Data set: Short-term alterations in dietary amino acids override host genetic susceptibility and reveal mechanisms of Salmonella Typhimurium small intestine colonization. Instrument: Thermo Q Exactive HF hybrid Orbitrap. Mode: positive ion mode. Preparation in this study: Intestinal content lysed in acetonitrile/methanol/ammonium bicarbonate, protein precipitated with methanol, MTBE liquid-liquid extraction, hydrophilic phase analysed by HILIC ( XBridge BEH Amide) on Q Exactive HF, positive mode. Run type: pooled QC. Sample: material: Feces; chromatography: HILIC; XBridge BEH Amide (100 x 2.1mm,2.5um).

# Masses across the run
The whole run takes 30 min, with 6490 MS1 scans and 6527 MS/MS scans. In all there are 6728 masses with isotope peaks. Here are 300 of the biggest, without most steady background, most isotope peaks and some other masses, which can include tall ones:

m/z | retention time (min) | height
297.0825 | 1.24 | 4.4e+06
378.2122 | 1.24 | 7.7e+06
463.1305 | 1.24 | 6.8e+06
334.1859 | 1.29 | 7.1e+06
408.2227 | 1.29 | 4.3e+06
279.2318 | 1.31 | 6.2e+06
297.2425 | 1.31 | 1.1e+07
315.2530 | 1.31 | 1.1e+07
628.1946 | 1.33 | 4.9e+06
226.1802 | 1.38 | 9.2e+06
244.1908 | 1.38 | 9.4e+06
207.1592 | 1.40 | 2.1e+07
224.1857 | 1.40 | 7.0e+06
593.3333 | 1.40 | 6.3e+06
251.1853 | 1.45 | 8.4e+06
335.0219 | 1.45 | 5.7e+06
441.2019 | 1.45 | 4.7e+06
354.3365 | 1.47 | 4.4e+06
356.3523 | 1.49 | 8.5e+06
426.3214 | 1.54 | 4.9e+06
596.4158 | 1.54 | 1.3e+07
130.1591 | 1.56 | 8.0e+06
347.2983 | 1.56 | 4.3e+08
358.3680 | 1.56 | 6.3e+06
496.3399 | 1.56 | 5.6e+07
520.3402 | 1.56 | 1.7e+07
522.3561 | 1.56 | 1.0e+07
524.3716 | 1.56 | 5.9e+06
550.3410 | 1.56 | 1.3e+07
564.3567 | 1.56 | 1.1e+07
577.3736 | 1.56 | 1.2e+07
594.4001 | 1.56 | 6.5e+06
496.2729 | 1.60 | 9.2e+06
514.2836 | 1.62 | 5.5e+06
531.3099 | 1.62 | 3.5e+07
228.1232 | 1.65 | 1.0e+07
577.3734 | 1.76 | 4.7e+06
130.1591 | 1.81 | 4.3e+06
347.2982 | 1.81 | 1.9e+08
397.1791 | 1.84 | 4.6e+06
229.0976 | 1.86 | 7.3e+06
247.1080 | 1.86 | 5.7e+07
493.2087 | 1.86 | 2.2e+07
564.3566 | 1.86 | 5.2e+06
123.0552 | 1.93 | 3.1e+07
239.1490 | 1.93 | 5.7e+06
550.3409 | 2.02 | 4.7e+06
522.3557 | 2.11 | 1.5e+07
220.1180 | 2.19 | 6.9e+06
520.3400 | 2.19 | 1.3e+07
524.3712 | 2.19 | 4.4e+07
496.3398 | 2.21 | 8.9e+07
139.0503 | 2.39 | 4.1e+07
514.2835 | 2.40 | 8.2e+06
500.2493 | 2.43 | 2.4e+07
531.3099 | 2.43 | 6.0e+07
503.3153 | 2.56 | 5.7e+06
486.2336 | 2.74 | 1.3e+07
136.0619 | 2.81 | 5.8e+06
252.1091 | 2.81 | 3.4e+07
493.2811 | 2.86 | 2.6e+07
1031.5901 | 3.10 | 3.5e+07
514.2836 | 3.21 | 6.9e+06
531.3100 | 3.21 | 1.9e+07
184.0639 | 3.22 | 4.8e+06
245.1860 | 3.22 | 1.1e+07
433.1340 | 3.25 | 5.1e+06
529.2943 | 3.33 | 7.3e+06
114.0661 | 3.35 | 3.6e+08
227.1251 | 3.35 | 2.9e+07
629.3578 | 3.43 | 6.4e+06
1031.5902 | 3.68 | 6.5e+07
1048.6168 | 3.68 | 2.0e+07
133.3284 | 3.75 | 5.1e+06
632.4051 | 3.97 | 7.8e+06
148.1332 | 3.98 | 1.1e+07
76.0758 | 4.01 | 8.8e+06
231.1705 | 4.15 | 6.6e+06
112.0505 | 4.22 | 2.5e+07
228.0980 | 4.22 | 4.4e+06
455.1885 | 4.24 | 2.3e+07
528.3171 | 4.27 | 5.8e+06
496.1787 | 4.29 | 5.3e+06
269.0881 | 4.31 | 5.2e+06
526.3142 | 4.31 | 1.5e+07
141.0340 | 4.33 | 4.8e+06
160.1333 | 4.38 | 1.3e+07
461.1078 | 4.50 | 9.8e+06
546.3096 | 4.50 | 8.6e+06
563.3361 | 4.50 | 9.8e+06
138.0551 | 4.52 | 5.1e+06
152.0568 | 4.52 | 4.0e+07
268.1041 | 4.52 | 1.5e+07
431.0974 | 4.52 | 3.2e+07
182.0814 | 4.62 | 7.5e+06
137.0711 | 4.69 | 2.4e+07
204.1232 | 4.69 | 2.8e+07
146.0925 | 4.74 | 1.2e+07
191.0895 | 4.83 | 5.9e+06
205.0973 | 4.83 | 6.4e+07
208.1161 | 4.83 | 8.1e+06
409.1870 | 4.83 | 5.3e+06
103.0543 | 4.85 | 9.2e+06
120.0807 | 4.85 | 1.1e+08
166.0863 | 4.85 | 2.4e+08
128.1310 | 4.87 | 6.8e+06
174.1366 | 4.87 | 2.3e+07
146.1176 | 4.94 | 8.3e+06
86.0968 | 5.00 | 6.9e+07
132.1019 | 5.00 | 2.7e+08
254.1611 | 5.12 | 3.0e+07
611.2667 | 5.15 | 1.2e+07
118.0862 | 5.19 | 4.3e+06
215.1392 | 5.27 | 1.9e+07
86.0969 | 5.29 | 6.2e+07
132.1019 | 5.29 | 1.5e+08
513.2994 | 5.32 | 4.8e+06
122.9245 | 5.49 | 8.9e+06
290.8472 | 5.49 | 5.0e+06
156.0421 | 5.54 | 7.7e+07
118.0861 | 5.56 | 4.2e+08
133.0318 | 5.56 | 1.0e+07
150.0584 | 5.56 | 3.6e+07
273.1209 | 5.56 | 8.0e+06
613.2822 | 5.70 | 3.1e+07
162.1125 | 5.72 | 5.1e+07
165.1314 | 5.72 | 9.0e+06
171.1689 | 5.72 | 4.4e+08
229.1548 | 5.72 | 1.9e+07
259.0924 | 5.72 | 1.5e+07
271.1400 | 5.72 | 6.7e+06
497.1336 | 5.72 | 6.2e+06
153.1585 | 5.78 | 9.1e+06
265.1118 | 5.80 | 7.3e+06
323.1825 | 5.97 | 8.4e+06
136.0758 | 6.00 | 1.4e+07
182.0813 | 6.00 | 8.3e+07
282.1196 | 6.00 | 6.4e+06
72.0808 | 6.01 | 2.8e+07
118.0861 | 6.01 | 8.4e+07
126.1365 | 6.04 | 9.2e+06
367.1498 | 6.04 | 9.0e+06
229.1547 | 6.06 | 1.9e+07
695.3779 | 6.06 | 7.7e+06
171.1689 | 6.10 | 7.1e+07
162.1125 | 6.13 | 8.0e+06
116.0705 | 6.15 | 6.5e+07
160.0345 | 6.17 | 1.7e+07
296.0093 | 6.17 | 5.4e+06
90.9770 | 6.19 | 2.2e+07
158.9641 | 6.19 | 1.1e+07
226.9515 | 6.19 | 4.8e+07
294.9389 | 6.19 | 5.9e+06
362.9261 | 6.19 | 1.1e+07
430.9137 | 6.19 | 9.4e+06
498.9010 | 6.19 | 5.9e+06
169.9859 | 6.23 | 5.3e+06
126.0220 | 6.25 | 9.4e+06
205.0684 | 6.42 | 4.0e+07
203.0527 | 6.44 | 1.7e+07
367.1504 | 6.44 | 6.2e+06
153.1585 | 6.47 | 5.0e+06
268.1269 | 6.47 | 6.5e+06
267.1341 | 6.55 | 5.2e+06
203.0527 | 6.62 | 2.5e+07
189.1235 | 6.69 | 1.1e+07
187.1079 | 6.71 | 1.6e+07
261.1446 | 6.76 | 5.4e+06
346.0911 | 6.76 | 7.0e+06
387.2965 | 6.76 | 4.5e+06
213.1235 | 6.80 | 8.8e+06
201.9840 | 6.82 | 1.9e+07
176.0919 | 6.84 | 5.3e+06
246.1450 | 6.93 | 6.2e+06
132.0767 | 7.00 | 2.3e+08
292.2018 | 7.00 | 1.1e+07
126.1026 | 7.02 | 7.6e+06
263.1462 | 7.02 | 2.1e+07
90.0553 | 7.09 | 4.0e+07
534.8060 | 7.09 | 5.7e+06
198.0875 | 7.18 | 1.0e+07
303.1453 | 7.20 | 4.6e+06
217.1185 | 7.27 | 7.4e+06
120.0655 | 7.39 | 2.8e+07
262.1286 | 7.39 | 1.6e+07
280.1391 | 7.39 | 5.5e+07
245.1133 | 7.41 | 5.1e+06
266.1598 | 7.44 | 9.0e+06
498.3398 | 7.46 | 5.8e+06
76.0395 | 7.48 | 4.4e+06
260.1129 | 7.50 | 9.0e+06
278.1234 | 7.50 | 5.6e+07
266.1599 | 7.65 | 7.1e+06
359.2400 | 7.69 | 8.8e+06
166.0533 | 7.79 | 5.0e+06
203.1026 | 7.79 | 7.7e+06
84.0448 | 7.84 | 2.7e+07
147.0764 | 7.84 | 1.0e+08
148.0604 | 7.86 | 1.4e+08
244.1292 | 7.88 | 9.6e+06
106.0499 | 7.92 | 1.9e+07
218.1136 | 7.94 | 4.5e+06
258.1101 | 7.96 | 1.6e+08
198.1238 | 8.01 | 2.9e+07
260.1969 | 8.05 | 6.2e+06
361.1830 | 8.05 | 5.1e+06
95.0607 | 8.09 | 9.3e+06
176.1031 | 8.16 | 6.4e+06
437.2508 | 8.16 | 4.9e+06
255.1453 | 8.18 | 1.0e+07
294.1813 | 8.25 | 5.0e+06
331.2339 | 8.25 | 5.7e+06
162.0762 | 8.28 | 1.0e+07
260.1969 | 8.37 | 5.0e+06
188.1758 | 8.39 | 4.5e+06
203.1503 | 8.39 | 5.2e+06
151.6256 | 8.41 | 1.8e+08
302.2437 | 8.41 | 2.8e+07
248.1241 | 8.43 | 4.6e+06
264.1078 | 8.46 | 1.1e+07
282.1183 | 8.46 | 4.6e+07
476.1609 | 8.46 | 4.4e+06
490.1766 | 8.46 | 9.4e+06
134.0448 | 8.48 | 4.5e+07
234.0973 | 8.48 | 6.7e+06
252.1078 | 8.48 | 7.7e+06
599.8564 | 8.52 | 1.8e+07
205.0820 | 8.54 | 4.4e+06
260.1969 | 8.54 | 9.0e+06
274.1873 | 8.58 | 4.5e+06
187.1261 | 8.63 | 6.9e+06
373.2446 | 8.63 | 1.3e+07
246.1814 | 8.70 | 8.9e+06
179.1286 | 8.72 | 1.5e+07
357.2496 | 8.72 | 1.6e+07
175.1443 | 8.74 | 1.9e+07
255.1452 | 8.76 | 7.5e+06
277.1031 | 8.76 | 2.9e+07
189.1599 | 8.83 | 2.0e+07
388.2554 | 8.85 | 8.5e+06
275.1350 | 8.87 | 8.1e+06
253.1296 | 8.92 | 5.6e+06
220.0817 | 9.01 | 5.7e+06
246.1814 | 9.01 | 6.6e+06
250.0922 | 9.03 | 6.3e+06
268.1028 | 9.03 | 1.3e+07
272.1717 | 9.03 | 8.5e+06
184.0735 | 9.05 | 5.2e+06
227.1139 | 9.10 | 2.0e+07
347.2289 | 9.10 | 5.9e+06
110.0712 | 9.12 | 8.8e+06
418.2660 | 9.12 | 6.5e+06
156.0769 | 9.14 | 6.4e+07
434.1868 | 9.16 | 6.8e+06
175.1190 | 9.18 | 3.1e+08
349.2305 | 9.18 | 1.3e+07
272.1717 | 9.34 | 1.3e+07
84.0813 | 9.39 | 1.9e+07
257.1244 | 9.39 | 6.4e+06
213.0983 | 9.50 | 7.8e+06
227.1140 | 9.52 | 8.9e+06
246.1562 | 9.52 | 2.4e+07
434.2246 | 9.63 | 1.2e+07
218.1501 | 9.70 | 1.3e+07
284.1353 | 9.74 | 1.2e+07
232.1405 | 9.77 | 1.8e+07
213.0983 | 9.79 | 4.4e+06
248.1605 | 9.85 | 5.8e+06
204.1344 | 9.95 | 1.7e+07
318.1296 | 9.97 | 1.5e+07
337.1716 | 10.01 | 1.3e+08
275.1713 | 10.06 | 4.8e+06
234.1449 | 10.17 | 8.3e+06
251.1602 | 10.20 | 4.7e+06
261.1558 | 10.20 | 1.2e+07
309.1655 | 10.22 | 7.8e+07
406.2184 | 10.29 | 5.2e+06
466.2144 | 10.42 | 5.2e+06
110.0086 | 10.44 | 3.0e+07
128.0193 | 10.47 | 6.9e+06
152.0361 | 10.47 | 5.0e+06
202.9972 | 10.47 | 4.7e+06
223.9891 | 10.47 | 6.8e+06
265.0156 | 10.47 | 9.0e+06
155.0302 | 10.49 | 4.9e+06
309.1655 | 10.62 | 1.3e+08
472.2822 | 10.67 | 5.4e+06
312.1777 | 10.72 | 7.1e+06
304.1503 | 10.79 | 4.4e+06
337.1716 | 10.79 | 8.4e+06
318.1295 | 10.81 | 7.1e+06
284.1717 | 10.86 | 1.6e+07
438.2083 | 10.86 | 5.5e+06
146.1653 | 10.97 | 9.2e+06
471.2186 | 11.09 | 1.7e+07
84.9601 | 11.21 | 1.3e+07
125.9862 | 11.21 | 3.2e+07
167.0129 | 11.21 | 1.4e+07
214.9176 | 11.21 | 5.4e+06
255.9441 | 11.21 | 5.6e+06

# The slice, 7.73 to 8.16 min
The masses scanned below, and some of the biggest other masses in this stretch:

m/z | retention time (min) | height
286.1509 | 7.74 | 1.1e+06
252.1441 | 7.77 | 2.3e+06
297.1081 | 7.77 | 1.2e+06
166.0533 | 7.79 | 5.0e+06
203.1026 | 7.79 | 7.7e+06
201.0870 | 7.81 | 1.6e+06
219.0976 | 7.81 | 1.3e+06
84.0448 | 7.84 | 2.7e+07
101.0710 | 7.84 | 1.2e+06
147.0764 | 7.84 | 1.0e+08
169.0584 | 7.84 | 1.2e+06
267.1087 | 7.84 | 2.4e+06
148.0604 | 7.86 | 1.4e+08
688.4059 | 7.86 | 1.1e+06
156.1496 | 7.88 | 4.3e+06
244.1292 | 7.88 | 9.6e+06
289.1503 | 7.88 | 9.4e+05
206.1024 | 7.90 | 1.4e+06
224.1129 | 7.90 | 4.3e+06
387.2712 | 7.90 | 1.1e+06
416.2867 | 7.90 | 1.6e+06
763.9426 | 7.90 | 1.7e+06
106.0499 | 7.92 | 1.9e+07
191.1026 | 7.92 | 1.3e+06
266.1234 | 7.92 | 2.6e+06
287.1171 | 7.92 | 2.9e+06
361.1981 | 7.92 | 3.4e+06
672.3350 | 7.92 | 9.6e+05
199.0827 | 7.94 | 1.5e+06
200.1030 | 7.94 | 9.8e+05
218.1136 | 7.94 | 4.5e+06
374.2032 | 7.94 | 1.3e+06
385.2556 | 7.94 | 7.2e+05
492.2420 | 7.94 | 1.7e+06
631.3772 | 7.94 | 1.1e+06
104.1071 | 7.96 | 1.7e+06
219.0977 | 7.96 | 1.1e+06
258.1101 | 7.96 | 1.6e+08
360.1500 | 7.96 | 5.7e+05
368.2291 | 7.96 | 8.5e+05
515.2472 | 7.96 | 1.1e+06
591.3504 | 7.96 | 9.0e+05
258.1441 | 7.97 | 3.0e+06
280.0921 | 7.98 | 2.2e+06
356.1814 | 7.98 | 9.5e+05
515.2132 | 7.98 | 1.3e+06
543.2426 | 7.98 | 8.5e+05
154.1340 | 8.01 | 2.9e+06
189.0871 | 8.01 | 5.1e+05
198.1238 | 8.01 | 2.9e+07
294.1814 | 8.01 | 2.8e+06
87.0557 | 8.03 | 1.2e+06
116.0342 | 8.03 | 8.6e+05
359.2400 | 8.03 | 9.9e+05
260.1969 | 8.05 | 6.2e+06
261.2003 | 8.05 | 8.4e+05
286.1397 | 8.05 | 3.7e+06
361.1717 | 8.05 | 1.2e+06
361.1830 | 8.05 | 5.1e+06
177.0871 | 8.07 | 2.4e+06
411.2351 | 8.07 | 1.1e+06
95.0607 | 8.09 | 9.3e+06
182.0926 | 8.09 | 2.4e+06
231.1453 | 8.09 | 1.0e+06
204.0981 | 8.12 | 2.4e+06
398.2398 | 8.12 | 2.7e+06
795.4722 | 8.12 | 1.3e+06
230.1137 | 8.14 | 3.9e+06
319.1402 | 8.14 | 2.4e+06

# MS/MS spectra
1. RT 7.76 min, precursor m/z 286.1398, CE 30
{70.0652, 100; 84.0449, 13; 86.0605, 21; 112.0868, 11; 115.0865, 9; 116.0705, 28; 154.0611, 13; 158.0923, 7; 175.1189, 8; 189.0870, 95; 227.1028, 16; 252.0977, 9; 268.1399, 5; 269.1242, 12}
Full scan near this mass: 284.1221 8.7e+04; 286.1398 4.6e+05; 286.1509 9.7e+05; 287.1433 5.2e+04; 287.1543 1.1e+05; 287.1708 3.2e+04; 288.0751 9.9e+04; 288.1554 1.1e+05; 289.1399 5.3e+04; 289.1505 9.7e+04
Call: Tentatively O=C(O)CNC(=O)C1CC(O)CN1C(=O)C1CCCN1 or a related isomer (C12H19N3O5, [M+H]+). (p = 0.65) Likely class: Carboxylic acids and derivatives. The spectrum may be mixed.
Peak formulas, by exact mass:
  252.0977 = C11H14N3O4+
  227.1028 = C10H15N2O4+ (loss of C2H5NO)
  189.0870 = C7H13N2O4+ (loss of C5H7NO)
  158.0923 = C6H12N3O2+
  154.0611 = C6H8N3O2+
  116.0705 = C5H10NO2+
  115.0865 = C5H11N2O+
  112.0868 = C5H10N3+
  86.0605 = C4H8NO+
  84.0449 = C4H6NO+
  70.0652 = C4H8N+

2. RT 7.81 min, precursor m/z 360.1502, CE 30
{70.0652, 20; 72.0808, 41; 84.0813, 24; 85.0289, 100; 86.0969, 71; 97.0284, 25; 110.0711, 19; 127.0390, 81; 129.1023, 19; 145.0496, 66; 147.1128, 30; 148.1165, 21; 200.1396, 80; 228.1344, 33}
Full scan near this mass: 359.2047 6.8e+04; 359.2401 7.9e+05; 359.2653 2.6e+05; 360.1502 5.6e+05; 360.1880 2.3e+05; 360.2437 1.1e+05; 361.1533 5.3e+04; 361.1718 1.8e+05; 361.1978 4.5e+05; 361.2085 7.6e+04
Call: The ion is C12H26NO11+. (p = 0.97).
Peak formulas, by exact mass:
  145.0496 = C6H9O4+
  127.0390 = C6H7O3+
  97.0284 = C5H5O2+
  86.0969 = C5H12N+
  85.0289 = C4H5O2+
  84.0813 = C5H10N+
  72.0808 = C4H10N+
  70.0652 = C4H8N+

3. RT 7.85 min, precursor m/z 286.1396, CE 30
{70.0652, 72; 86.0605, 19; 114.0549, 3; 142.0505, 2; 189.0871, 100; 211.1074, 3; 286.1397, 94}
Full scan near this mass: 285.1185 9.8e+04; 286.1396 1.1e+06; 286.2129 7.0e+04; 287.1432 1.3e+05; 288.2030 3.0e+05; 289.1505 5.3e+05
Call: Likely O=C(O)CNC(=O)C1CC(O)CN1C(=O)C1CCCN1 or a close isomer (C12H19N3O5, [M+H]+). (p = 0.71). Likely class: Carboxylic acids and derivatives.
Peak formulas, by exact mass:
  286.1397 = precursor
  189.0871 = C7H13N2O4+ (loss of C5H7NO)
  86.0605 = C4H8NO+
  70.0652 = C4H8N+

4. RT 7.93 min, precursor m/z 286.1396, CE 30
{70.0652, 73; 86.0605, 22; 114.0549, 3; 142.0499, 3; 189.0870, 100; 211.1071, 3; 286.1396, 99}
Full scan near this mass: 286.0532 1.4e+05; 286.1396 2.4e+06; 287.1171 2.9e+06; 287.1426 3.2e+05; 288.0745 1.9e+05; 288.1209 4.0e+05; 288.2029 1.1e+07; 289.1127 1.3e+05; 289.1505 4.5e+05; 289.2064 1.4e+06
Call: Likely O=C(O)CNC(=O)C1CC(O)CN1C(=O)C1CCCN1 or a close isomer (C12H19N3O5, [M+H]+). (p = 0.71). Likely class: Carboxylic acids and derivatives.
Peak formulas, by exact mass:
  286.1396 = precursor
  189.0870 = C7H13N2O4+ (loss of C5H7NO)
  86.0605 = C4H8NO+
  70.0652 = C4H8N+

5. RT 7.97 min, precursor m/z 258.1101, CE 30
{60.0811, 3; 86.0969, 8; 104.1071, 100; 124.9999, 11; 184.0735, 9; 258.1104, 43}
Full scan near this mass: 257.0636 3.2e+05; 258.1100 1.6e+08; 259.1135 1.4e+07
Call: Glycero-3-phosphocholine, C8H20NO6P, [M+H]+, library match (level 2). SMILES C(C[N+](C)(C)C)OP(=O)([O-])OCC(O)CO.
Peak formulas, by exact mass:
  258.1104 = precursor
  184.0735 = C5H15NO4P+ (loss of C3H6O2)
  124.9999 = C2H6O4P+
  104.1071 = C5H14NO+
  86.0969 = C5H12N+
  60.0811 = C3H10N+

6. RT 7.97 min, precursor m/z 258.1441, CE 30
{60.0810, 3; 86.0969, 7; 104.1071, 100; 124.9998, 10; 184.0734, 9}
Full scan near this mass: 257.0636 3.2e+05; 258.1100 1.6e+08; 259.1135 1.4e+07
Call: Small ions: 104.1071 C5H14NO+, 86.0969 C5H12N+. Often a marker: 104.1071 (choline); isomers are possible. No formula scored well. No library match. The spectrum may be mixed.

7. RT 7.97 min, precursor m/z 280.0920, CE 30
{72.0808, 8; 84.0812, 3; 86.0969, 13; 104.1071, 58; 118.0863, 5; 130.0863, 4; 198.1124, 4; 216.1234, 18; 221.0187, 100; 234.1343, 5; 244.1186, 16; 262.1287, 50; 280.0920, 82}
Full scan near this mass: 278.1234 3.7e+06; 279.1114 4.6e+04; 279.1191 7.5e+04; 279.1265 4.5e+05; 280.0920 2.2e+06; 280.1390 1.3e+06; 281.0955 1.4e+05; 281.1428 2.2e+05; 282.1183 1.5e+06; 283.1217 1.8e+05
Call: Comes out with scan 5, and the two masses fit one molecule, C8H20NO6P, as [M+H]+ there and [M+Na]+ here. C8H20NO6P, seen as [M+Na]+; assigned to Glycero-3-phosphocholine, C[N+](C)(C)CCOP(=O)([O-])OCC(O)CO. (p = 0.94). Likely class: Glycerophospholipids.
Peak formulas, by exact mass:
  280.0920 = precursor
  221.0187 = C5H11NaO6P+ (loss of C3H9N)
  130.0863 = C6H12NO2+
  118.0863 = C5H12NO2+
  104.1071 = C5H14NO+ choline
  86.0969 = C5H12N+
  72.0808 = C4H10N+
Possible structures for C8H20NO6P [M+Na]+ (probability):
  Glycero-3-phosphocholine, C[N+](C)(C)CCOP(=O)([O-])OCC(O)CO (0.94)
  not listed (0.06)

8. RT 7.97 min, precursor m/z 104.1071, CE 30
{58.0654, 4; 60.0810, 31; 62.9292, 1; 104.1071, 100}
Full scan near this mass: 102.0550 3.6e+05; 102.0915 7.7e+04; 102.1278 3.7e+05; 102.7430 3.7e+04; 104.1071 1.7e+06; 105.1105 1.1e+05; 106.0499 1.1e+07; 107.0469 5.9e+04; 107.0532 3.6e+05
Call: Appears at about the same time as scan 5, which has this ion among its fragments, so it may be a piece broken off in the ion source. Without that clue: The ion is C5H14NO+. (p = 1.00). Likely class: Organonitrogen compounds. May be an in-source fragment.
Peak formulas, by exact mass:
  104.1071 = precursor
  60.0810 = C3H10N+ (loss of C2H4O)
  58.0654 = C3H8N+ (loss of C2H6O)

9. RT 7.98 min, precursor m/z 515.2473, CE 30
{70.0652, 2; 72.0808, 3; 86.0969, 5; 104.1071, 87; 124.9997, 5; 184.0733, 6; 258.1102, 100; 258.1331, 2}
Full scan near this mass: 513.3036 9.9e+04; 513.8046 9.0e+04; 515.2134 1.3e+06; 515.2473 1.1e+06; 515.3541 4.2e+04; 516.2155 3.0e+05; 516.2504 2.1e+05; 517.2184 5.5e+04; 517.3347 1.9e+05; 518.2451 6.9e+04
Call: The ion is C21H35N6O9+. This scan alone may not settle the call. (p = 0.96) The spectrum may be mixed.
Peak formulas, by exact mass:
  258.1102 = C12H18O6+•
  104.1071 = C5H14NO+
  86.0969 = C5H12N+

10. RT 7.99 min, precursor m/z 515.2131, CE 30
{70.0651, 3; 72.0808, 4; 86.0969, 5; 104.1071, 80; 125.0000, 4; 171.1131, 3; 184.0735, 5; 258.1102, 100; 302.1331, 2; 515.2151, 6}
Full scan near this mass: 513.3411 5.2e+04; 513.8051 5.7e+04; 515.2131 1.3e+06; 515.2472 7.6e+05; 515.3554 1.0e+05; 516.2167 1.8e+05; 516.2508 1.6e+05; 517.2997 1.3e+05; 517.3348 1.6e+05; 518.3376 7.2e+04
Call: Comes out with scan 5, and the two masses fit one molecule, C8H20NO6P, as [M+H]+ there and [2M+H]+ here. So this ion is probably C16H41N2O12P2+.
Peak formulas, by exact mass:
  515.2151 = precursor
  258.1102 = C8H21NO6P+
  184.0735 = C5H15NO4P+
  125.0000 = C2H6O4P+
  104.1071 = C5H14NO+
  86.0969 = C5H12N+
  72.0808 = C4H10N+

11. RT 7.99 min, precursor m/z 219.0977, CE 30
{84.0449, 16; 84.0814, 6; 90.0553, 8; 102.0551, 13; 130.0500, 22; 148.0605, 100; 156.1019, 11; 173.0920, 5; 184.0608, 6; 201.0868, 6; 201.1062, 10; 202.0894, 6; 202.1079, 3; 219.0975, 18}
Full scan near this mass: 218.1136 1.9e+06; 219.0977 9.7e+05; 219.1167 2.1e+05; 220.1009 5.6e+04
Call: Likely Alanine glutamate, CC(N)C(=O)NC(CCC(=O)O)C(=O)O or a close isomer (C8H14N2O5, [M+H]+). (p = 0.80). Likely class: Carboxylic acids and derivatives.
Peak formulas, by exact mass:
  219.0975 = precursor
  201.0868 = C8H13N2O4+ (loss of H2O)
  184.0608 = C8H10NO4+ (loss of H2O + NH3)
  173.0920 = C7H13N2O3+ (loss of CH2O2)
  148.0605 = C5H10NO4+ (loss of C3H5NO)
  130.0500 = C5H8NO3+ (loss of C3H7NO2)
  102.0551 = C4H8NO2+
  90.0553 = C3H8NO2+
  84.0814 = C5H10N+
  84.0449 = C4H6NO+

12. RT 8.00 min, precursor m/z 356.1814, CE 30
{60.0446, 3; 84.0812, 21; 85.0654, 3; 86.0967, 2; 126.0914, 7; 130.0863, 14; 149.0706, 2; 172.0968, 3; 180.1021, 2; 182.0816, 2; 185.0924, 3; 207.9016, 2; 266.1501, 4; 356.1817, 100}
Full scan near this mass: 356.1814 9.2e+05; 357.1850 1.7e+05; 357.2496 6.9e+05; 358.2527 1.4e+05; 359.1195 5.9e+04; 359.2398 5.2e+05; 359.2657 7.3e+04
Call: Formula C16H25N3O6 ([M+H]+), rings plus double bonds: 6. No structure assigned.
Peak formulas, by exact mass:
  356.1817 = precursor
  266.1501 = C13H20N3O3+ (loss of C3H6O3)
  185.0924 = C8H13N2O3+
  182.0816 = C9H12NO3+
  180.1021 = C10H14NO2+
  172.0968 = C8H14NO3+
  149.0706 = C8H9N2O+
  130.0863 = C6H12NO2+
  126.0914 = C7H12NO+
  86.0967 = C5H12N+
  85.0654 = C5H9O+
  84.0812 = C5H10N+
  60.0446 = C2H6NO+

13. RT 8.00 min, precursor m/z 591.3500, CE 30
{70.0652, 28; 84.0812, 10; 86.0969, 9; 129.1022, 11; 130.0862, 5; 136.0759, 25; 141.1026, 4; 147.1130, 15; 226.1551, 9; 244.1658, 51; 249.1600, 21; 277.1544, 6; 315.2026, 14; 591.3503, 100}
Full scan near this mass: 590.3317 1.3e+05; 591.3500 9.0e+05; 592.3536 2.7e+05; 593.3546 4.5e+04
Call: C29H47N6O7+; most likely C29H46N6O7 as [M+H]+. No structure assigned. (p = 1.00). Likely class: Polypeptides.
Peak formulas, by exact mass:
  591.3503 = precursor
  315.2026 = C14H27N4O4+
  277.1544 = C15H21N2O3+
  249.1600 = C14H21N2O2+
  244.1658 = C11H22N3O3+
  226.1551 = C11H20N3O2+
  147.1130 = C6H15N2O2+
  141.1026 = C7H13N2O+
  136.0759 = C8H10NO+
  130.0862 = C6H12NO2+
  129.1022 = C6H13N2O+
  86.0969 = C5H12N+
  84.0812 = C5H10N+
  70.0652 = C4H8N+

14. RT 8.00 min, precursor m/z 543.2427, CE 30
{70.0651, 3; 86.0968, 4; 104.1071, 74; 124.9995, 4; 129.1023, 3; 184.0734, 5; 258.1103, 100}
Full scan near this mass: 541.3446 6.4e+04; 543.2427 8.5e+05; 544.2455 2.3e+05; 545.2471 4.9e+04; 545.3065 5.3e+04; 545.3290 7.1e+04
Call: Small ions: 104.1071 C5H14NO+. Often a marker: 104.1071 (choline); isomers are possible. Formula candidates: C25H36N4NaO8+, score 0.24. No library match.

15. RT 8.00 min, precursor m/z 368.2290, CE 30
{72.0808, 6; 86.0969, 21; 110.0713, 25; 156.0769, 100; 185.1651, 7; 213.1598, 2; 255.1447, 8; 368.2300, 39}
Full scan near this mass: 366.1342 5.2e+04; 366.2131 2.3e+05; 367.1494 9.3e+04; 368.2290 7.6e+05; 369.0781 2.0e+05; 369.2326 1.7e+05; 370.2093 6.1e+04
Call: C17H30N5O4+; most likely C17H29N5O4 as [M+H]+. No structure assigned. (p = 0.98). Likely class: Polypeptides.
Peak formulas, by exact mass:
  368.2300 = precursor
  255.1447 = C11H19N4O3+
  185.1651 = C10H21N2O+
  156.0769 = C6H10N3O2+
  110.0713 = C5H8N3+
  86.0969 = C5H12N+
  72.0808 = C4H10N+

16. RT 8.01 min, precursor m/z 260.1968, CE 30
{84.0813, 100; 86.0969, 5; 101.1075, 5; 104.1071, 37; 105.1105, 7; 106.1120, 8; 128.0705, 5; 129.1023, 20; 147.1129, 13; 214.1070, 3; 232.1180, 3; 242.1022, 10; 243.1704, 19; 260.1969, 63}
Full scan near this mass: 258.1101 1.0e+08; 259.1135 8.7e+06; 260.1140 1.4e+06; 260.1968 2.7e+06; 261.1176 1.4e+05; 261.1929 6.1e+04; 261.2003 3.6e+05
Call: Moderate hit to H-Lys-Leu-OH, CC(C)CC(NC(=O)C(N)CCCCN)C(=O)O; C12H25N3O3 as [M+H]+. The formula is firmer than the structure. Alternative with the same formula: Lysyl-Isoleucine (CCC(C)C(NC(=O)C(N)CCCCN)C(=O)O). Belongs to Organic acids and derivatives / Carboxylic acids and derivatives.
Peak formulas, by exact mass:
  260.1969 = precursor
  243.1704 = C12H23N2O3+ (loss of NH3)
  147.1129 = C6H15N2O2+
  129.1023 = C6H13N2O+
  101.1075 = C5H13N2+
  86.0969 = C5H12N+
  84.0813 = C5H10N+

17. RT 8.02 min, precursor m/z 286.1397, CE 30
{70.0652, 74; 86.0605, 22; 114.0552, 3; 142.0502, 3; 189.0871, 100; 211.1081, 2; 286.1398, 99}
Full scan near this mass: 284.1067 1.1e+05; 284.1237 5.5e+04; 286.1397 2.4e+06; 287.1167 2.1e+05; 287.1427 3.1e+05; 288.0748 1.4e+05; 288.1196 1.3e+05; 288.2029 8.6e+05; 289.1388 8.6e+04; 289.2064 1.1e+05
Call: Likely O=C(O)CNC(=O)C1CC(O)CN1C(=O)C1CCCN1 or a close isomer (C12H19N3O5, [M+H]+). (p = 0.71). Likely class: Carboxylic acids and derivatives.
Peak formulas, by exact mass:
  286.1398 = precursor
  189.0871 = C7H13N2O4+ (loss of C5H7NO)
  86.0605 = C4H8NO+
  70.0652 = C4H8N+

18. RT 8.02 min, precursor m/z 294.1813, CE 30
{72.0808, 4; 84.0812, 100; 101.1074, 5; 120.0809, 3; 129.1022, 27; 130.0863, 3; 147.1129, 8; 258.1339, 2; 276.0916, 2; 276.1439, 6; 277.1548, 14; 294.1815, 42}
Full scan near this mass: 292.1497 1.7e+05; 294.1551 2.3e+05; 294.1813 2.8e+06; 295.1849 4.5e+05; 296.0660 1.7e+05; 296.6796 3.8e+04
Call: Tentatively Lysylphenylalanine, NCCCCC(N)C(=O)NC(Cc1ccccc1)C(=O)O or a related isomer (C15H23N3O3, [M+H]+). (p = 0.58). Likely class: Carboxylic acids and derivatives.
Peak formulas, by exact mass:
  294.1815 = precursor
  277.1548 = C15H21N2O3+ (loss of NH3)
  147.1129 = C6H15N2O2+
  129.1022 = C6H13N2O+
  101.1074 = C5H13N2+
  84.0812 = C5H10N+

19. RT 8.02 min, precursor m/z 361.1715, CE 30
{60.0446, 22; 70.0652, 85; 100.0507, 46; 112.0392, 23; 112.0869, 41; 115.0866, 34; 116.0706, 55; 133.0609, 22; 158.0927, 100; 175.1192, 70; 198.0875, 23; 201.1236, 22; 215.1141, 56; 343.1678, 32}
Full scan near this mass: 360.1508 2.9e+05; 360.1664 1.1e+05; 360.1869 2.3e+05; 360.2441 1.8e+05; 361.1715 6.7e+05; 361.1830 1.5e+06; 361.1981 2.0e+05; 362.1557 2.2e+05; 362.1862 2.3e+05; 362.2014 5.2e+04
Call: C14H25N4O7+; most likely C14H24N4O7 as [M+H]+. No structure assigned. This scan alone may not settle the call. (p = 0.72) The spectrum may be mixed.
Peak formulas, by exact mass:
  215.1141 = C8H15N4O3+
  201.1236 = C9H17N2O3+
  198.0875 = C8H12N3O3+
  175.1192 = C6H15N4O2+
  158.0927 = C6H12N3O2+
  133.0609 = C4H9N2O3+
  116.0706 = C5H10NO2+
  115.0866 = C5H11N2O+
  112.0869 = C5H10N3+
  112.0392 = C5H6NO2+
  100.0507 = C3H6N3O+
  70.0652 = C4H8N+
  60.0446 = C2H6NO+
Possible structures for C14H24N4O7 [M+H]+ (probability):
  CC(=O)NC(CCCN=C1NC(=O)C(CC(O)C(O)CO)N1)C(=O)O (in silico) (0.11)
  CC(=O)NC(CCCN=C1NC(C)(O)C(O)C(C)(C(=O)O)N1)C(=O)O (0.04)
  not listed (0.85)

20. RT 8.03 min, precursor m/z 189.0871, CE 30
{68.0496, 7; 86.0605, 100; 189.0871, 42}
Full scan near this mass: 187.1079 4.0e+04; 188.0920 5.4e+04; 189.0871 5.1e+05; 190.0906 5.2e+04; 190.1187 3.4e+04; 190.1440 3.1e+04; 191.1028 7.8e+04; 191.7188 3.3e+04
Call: Elutes with scan 3, which has this ion among its fragments, so it may be a piece formed before the scan. Going by this scan only: The ion is C7H13N2O4+. (p = 1.00).
Peak formulas, by exact mass:
  189.0871 = precursor
  86.0605 = C4H8NO+
  68.0496 = C4H6N+

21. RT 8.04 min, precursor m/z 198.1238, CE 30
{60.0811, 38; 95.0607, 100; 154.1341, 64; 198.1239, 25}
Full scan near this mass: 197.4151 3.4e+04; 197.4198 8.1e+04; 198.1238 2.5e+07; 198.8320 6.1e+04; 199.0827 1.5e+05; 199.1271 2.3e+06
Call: [M+H]+ of C9H15N3O2, probably Hercynine, C[N+](C)(C)C(Cc1cnc[nH]1)C(=O)[O-]. (p = 0.71). Likely class: Carboxylic acids and derivatives.
Peak formulas, by exact mass:
  198.1239 = precursor
  154.1341 = C8H16N3+ (loss of CO2)
  95.0607 = C5H7N2+
  60.0811 = C3H10N+ protonated trimethylamine
Possible structures for C9H15N3O2 [M+H]+ (probability):
  Hercynine, C[N+](C)(C)C(Cc1cnc[nH]1)C(=O)[O-] (0.71)
  not listed (0.29)

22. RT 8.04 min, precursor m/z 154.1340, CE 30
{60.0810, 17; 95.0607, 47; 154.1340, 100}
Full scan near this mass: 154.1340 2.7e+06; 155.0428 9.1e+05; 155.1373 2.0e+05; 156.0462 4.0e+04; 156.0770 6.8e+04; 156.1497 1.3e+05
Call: Comes out with scan 21, which has this ion among its fragments, so it may be a piece formed before the scan. Without that clue: The ion is C8H16N3+. May be an in-source fragment. (p = 1.00).
Peak formulas, by exact mass:
  154.1340 = precursor
  95.0607 = C5H7N2+ (loss of C3H9N)
  60.0810 = C3H10N+ (loss of C5H6N2)

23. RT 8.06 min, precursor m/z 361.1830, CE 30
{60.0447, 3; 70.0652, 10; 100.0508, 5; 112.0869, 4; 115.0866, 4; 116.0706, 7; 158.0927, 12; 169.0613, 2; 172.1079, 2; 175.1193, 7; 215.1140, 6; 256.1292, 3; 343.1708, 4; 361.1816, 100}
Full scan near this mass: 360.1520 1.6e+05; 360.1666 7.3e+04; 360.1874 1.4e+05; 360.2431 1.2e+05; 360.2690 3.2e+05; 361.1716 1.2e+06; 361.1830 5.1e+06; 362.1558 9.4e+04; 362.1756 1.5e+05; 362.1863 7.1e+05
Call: Best ion formula, uncertain: C13H25N6O6+. (p = 0.69).
Peak formulas, by exact mass:
  361.1816 = precursor
  256.1292 = C11H18N3O4+
  215.1140 = C8H15N4O3+
  175.1193 = C6H15N4O2+
  172.1079 = C7H14N3O2+
  169.0613 = C7H9N2O3+
  158.0927 = C6H12N3O2+
  116.0706 = C5H10NO2+
  115.0866 = C5H11N2O+
  112.0869 = C5H10N3+
  100.0508 = C3H6N3O+
  70.0652 = C4H8N+
  60.0447 = C2H6NO+

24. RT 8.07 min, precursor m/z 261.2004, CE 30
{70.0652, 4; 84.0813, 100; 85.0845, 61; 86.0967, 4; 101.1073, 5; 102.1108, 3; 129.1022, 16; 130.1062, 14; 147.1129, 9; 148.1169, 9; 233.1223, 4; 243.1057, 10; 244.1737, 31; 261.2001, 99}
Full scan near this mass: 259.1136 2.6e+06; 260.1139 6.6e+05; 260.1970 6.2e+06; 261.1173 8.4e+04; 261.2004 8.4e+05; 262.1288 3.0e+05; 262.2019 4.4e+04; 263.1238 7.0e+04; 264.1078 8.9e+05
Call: Tentatively H-Lys-Leu-OH, CC(C)CC(NC(=O)C(N)CCCCN)C(=O)O or a related isomer (C12H25N3O3, [M+H]+). (p = 0.54) Likely class: Carboxylic acids and derivatives. The selected precursor is its M+1 isotope peak.

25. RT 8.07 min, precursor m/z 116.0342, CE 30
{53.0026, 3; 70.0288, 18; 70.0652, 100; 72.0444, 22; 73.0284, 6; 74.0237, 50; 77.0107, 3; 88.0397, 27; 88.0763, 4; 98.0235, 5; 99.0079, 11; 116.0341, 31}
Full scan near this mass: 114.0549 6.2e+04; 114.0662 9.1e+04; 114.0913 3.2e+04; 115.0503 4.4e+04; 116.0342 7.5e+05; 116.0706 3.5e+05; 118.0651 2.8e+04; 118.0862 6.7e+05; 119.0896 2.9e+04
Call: The ion is C4H6NO3+. (p = 1.00). Likely class: Carboxylic acids and derivatives.
Peak formulas, by exact mass:
  116.0341 = precursor
  99.0079 = C4H3O3+ (loss of NH3)
  98.0235 = C4H4NO2+ (loss of H2O)
  88.0397 = C3H6NO2+ (loss of CO)
  74.0237 = C2H4NO2+ (loss of C2H2O)
  73.0284 = C3H5O2+ (loss of HNCO)
  72.0444 = C3H6NO+ (loss of CO2)
  70.0288 = C3H4NO+ (loss of CH2O2)

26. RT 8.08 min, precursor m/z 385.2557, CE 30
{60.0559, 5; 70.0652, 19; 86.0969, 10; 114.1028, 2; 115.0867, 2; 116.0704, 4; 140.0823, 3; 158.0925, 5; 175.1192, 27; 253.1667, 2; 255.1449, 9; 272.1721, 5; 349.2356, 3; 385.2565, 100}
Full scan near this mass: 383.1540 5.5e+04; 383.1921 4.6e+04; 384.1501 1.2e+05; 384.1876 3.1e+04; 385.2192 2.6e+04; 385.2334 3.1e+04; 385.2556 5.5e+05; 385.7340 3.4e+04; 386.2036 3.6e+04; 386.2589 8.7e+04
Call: Level 2: C17H32N6O4 | [M+H]+ | CCC(C)C(N)C(=O)N1CCCC1C(=O)NC(CCCN=C(N)N)C(=O)O No standard was run, so an isomer is possible.
Peak formulas, by exact mass:
  385.2565 = precursor
  349.2356 = C17H29N6O2+ (loss of 2 H2O)
  272.1721 = C11H22N5O3+
  255.1449 = C11H19N4O3+
  175.1192 = C6H15N4O2+
  158.0925 = C6H12N3O2+
  140.0823 = C6H10N3O+
  116.0704 = C5H10NO2+
  115.0867 = C5H11N2O+
  114.1028 = C5H12N3+
  86.0969 = C5H12N+
  70.0652 = C4H8N+

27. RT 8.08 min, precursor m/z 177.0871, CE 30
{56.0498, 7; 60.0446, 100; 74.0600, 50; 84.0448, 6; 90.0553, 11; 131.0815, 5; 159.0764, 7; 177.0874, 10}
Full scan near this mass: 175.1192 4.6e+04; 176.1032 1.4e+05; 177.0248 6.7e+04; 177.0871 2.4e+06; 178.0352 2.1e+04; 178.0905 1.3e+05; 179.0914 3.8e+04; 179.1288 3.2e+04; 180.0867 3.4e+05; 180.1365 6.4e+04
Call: Tentatively H-ser-ala-oh, CC(NC(=O)C(N)CO)C(=O)O or a related isomer (C6H12N2O4, [M+H]+). (p = 0.60). Likely class: Carboxylic acids and derivatives.
Peak formulas, by exact mass:
  177.0874 = precursor
  159.0764 = C6H11N2O3+ (loss of H2O)
  131.0815 = C5H11N2O2+ (loss of CH2O2)
  90.0553 = C3H8NO2+ (loss of C3H5NO2)
  84.0448 = C4H6NO+ (loss of C2H7NO3)
  74.0600 = C3H8NO+
  60.0446 = C2H6NO+
  56.0498 = C3H6N+

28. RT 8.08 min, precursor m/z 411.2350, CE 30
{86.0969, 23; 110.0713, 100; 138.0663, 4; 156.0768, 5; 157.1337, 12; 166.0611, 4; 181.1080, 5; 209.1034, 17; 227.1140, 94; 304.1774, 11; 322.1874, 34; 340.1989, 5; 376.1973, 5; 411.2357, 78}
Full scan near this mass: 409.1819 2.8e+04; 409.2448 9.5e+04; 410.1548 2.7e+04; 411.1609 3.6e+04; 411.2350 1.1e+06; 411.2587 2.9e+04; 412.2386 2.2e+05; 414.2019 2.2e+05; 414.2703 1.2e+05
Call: C18H31N6O5+; most likely C18H30N6O5 as [M+H]+. No structure assigned. (p = 0.97). Likely class: Polypeptides.
Peak formulas, by exact mass:
  411.2357 = precursor
  376.1973 = C18H26N5O4+ (loss of H2O + NH3)
  340.1989 = C15H26N5O4+ (loss of C3H5NO)
  322.1874 = C15H24N5O3+ (loss of C3H7NO2)
  304.1774 = C15H22N5O2+
  227.1140 = C9H15N4O3+
  209.1034 = C9H13N4O2+
  157.1337 = C8H17N2O+
  156.0768 = C6H10N3O2+
  138.0663 = C6H8N3O+
  110.0713 = C5H8N3+
  86.0969 = C5H12N+
Possible structures for C18H30N6O5 [M+H]+ (probability):
  CCC(C)C(NC(=O)C(C)N)C(=O)NC(Cc1cnc[nH]1)C(=O)NC(C)C(=O)O (in silico) (0.08)
  CC(C)CC(NC(=O)C(C)N)C(=O)NC(Cc1cnc[nH]1)C(=O)NC(C)C(=O)O (in silico) (0.05)
  not listed (0.87)

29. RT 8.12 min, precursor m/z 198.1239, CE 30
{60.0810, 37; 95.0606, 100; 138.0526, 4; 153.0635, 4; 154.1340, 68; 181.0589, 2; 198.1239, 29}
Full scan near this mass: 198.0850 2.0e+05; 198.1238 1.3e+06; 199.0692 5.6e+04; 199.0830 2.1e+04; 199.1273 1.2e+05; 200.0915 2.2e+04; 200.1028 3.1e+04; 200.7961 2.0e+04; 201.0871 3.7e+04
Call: [M+H]+ of C9H15N3O2, probably Hercynine, C[N+](C)(C)C(Cc1cnc[nH]1)C(=O)[O-]. (p = 0.71). Likely class: Carboxylic acids and derivatives.
Peak formulas, by exact mass:
  198.1239 = precursor
  154.1340 = C8H16N3+ (loss of CO2)
  95.0606 = C5H7N2+
  60.0810 = C3H10N+ protonated trimethylamine
Possible structures for C9H15N3O2 [M+H]+ (probability):
  Hercynine, C[N+](C)(C)C(Cc1cnc[nH]1)C(=O)[O-] (0.71)
  not listed (0.29)

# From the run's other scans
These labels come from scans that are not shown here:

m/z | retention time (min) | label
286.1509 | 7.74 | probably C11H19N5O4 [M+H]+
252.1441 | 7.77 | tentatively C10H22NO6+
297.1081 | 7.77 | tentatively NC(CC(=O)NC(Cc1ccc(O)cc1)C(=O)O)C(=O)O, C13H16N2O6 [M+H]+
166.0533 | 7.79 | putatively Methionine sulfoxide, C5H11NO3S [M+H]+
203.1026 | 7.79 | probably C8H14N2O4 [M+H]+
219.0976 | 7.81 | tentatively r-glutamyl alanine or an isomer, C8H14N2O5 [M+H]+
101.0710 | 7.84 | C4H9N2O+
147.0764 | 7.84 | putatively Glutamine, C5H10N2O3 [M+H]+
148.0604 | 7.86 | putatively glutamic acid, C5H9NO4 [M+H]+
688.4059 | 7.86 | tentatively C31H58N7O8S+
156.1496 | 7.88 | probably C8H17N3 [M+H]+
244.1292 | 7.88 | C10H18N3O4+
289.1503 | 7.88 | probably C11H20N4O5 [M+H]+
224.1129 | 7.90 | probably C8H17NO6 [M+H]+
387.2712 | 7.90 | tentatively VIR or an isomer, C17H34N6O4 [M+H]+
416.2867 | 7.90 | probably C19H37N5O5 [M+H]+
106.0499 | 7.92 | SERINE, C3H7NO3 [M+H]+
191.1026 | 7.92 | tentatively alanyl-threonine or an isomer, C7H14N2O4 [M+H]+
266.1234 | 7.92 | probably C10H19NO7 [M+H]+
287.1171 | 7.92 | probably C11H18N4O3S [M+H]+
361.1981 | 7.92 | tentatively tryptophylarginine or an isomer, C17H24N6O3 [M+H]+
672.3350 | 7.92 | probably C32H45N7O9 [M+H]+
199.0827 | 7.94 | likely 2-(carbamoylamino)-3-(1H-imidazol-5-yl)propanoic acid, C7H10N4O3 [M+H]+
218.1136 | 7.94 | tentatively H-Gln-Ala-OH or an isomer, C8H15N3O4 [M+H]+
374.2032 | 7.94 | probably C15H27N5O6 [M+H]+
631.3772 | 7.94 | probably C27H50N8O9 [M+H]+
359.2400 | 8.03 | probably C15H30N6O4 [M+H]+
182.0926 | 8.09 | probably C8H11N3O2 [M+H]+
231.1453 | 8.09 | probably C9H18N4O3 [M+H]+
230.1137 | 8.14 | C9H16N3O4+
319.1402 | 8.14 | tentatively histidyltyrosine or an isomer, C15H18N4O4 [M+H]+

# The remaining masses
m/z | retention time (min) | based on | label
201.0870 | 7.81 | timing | probably [M+H-H2O]+ of the molecule that gives 219.0976 (tentatively r-glutamyl alanine or an isomer)
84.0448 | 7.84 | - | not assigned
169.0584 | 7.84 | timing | probably [M+Na]+ of the molecule that gives 147.0764 (putatively Glutamine)
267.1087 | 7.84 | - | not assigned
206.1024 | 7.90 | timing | probably [M+H-H2O]+ of the molecule that gives 224.1129 (C8H17NO6)
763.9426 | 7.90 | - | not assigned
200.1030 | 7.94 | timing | probably [M+H-H2O]+ of the molecule that gives 218.1136 (tentatively H-Gln-Ala-OH or an isomer)
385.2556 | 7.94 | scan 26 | putatively CCC(C)C(N)C(=O)N1CCCC1C(=O)NC(CCCN=C(N)N)C(=O)O or an isomer, C17H32N6O4 [M+H]+
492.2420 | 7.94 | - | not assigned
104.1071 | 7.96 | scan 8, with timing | C5H14NO+, probably an in-source fragment of the molecule that gives 258.1101 (putatively Glycero-3-phosphocholine)
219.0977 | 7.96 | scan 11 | likely Alanine glutamate or an isomer, C8H14N2O5 [M+H]+
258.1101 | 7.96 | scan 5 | putatively Glycero-3-phosphocholine, C8H20NO6P [M+H]+
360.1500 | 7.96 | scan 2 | C12H26NO11+
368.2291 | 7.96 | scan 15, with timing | probably [M+H-NH3]+ of the molecule that gives 385.2556 (C17H32N6O4)
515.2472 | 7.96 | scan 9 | probably C21H35N6O9+ (the spectrum may be mixed)
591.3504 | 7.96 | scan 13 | probably C29H46N6O7 [M+H]+
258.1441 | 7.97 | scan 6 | not assigned
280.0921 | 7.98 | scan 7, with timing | probably [M+Na]+ of the molecule that gives 258.1101 (putatively Glycero-3-phosphocholine)
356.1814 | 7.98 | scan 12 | probably C16H25N3O6 [M+H]+
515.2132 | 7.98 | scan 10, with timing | probably [2M+H]+ of the molecule that gives 258.1101 (putatively Glycero-3-phosphocholine)
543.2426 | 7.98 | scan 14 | not assigned
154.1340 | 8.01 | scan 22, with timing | C8H16N3+, probably an in-source fragment of the molecule that gives 198.1238 (likely Hercynine)
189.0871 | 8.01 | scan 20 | C7H13N2O4+
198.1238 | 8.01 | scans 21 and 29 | likely Hercynine, C9H15N3O2 [M+H]+
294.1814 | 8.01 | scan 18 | tentatively Lysylphenylalanine or an isomer, C15H23N3O3 [M+H]+
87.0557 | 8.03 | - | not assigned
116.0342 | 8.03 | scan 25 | C4H6NO3+
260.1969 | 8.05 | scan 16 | tentatively H-Lys-Leu-OH or an isomer, C12H25N3O3 [M+H]+
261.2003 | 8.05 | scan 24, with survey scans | probably an isotope peak of 260.1969
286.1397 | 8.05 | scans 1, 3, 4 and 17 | likely O=C(O)CNC(=O)C1CC(O)CN1C(=O)C1CCCN1 or an isomer, C12H19N3O5 [M+H]+
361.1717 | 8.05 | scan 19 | probably C14H24N4O7 [M+H]+ (the spectrum may be mixed)
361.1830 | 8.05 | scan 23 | tentatively C13H25N6O6+
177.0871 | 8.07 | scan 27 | tentatively H-ser-ala-oh or an isomer, C6H12N2O4 [M+H]+
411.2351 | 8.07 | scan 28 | probably C18H30N6O5 [M+H]+
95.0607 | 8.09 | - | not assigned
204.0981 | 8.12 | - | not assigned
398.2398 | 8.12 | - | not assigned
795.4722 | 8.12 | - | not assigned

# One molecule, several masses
- At 7.81 min, 2 masses probably come from one molecule, tentatively r-glutamyl alanine or an isomer (C8H14N2O5): 219.0976 [M+H]+ and 201.0870 [M+H-H2O]+.
- At 7.84 min, 2 masses probably come from one molecule, putatively Glutamine (C5H10N2O3): 147.0764 [M+H]+ and 169.0584 [M+Na]+.
- At 7.90 min, 2 masses probably come from one molecule, C8H17NO6: 224.1129 [M+H]+ and 206.1024 [M+H-H2O]+.
- At 7.94 min, 2 masses probably come from one molecule, putatively CCC(C)C(N)C(=O)N1CCCC1C(=O)NC(CCCN=C(N)N)C(=O)O or an isomer (C17H32N6O4): 385.2556 [M+H]+ and 368.2291 [M+H-NH3]+.
- At 7.94 min, 2 masses probably come from one molecule, tentatively H-Gln-Ala-OH or an isomer (C8H15N3O4): 218.1136 [M+H]+ and 200.1030 [M+H-H2O]+.
- At 7.96 min, 4 masses probably come from one molecule, putatively Glycero-3-phosphocholine (C8H20NO6P): 258.1101 [M+H]+, 280.0921 [M+Na]+, 515.2132 [2M+H]+ and 104.1071 fragment.
- At 8.01 min, 2 masses probably come from one molecule, likely Hercynine (C9H15N3O2): 198.1238 [M+H]+ and 154.1340 fragment.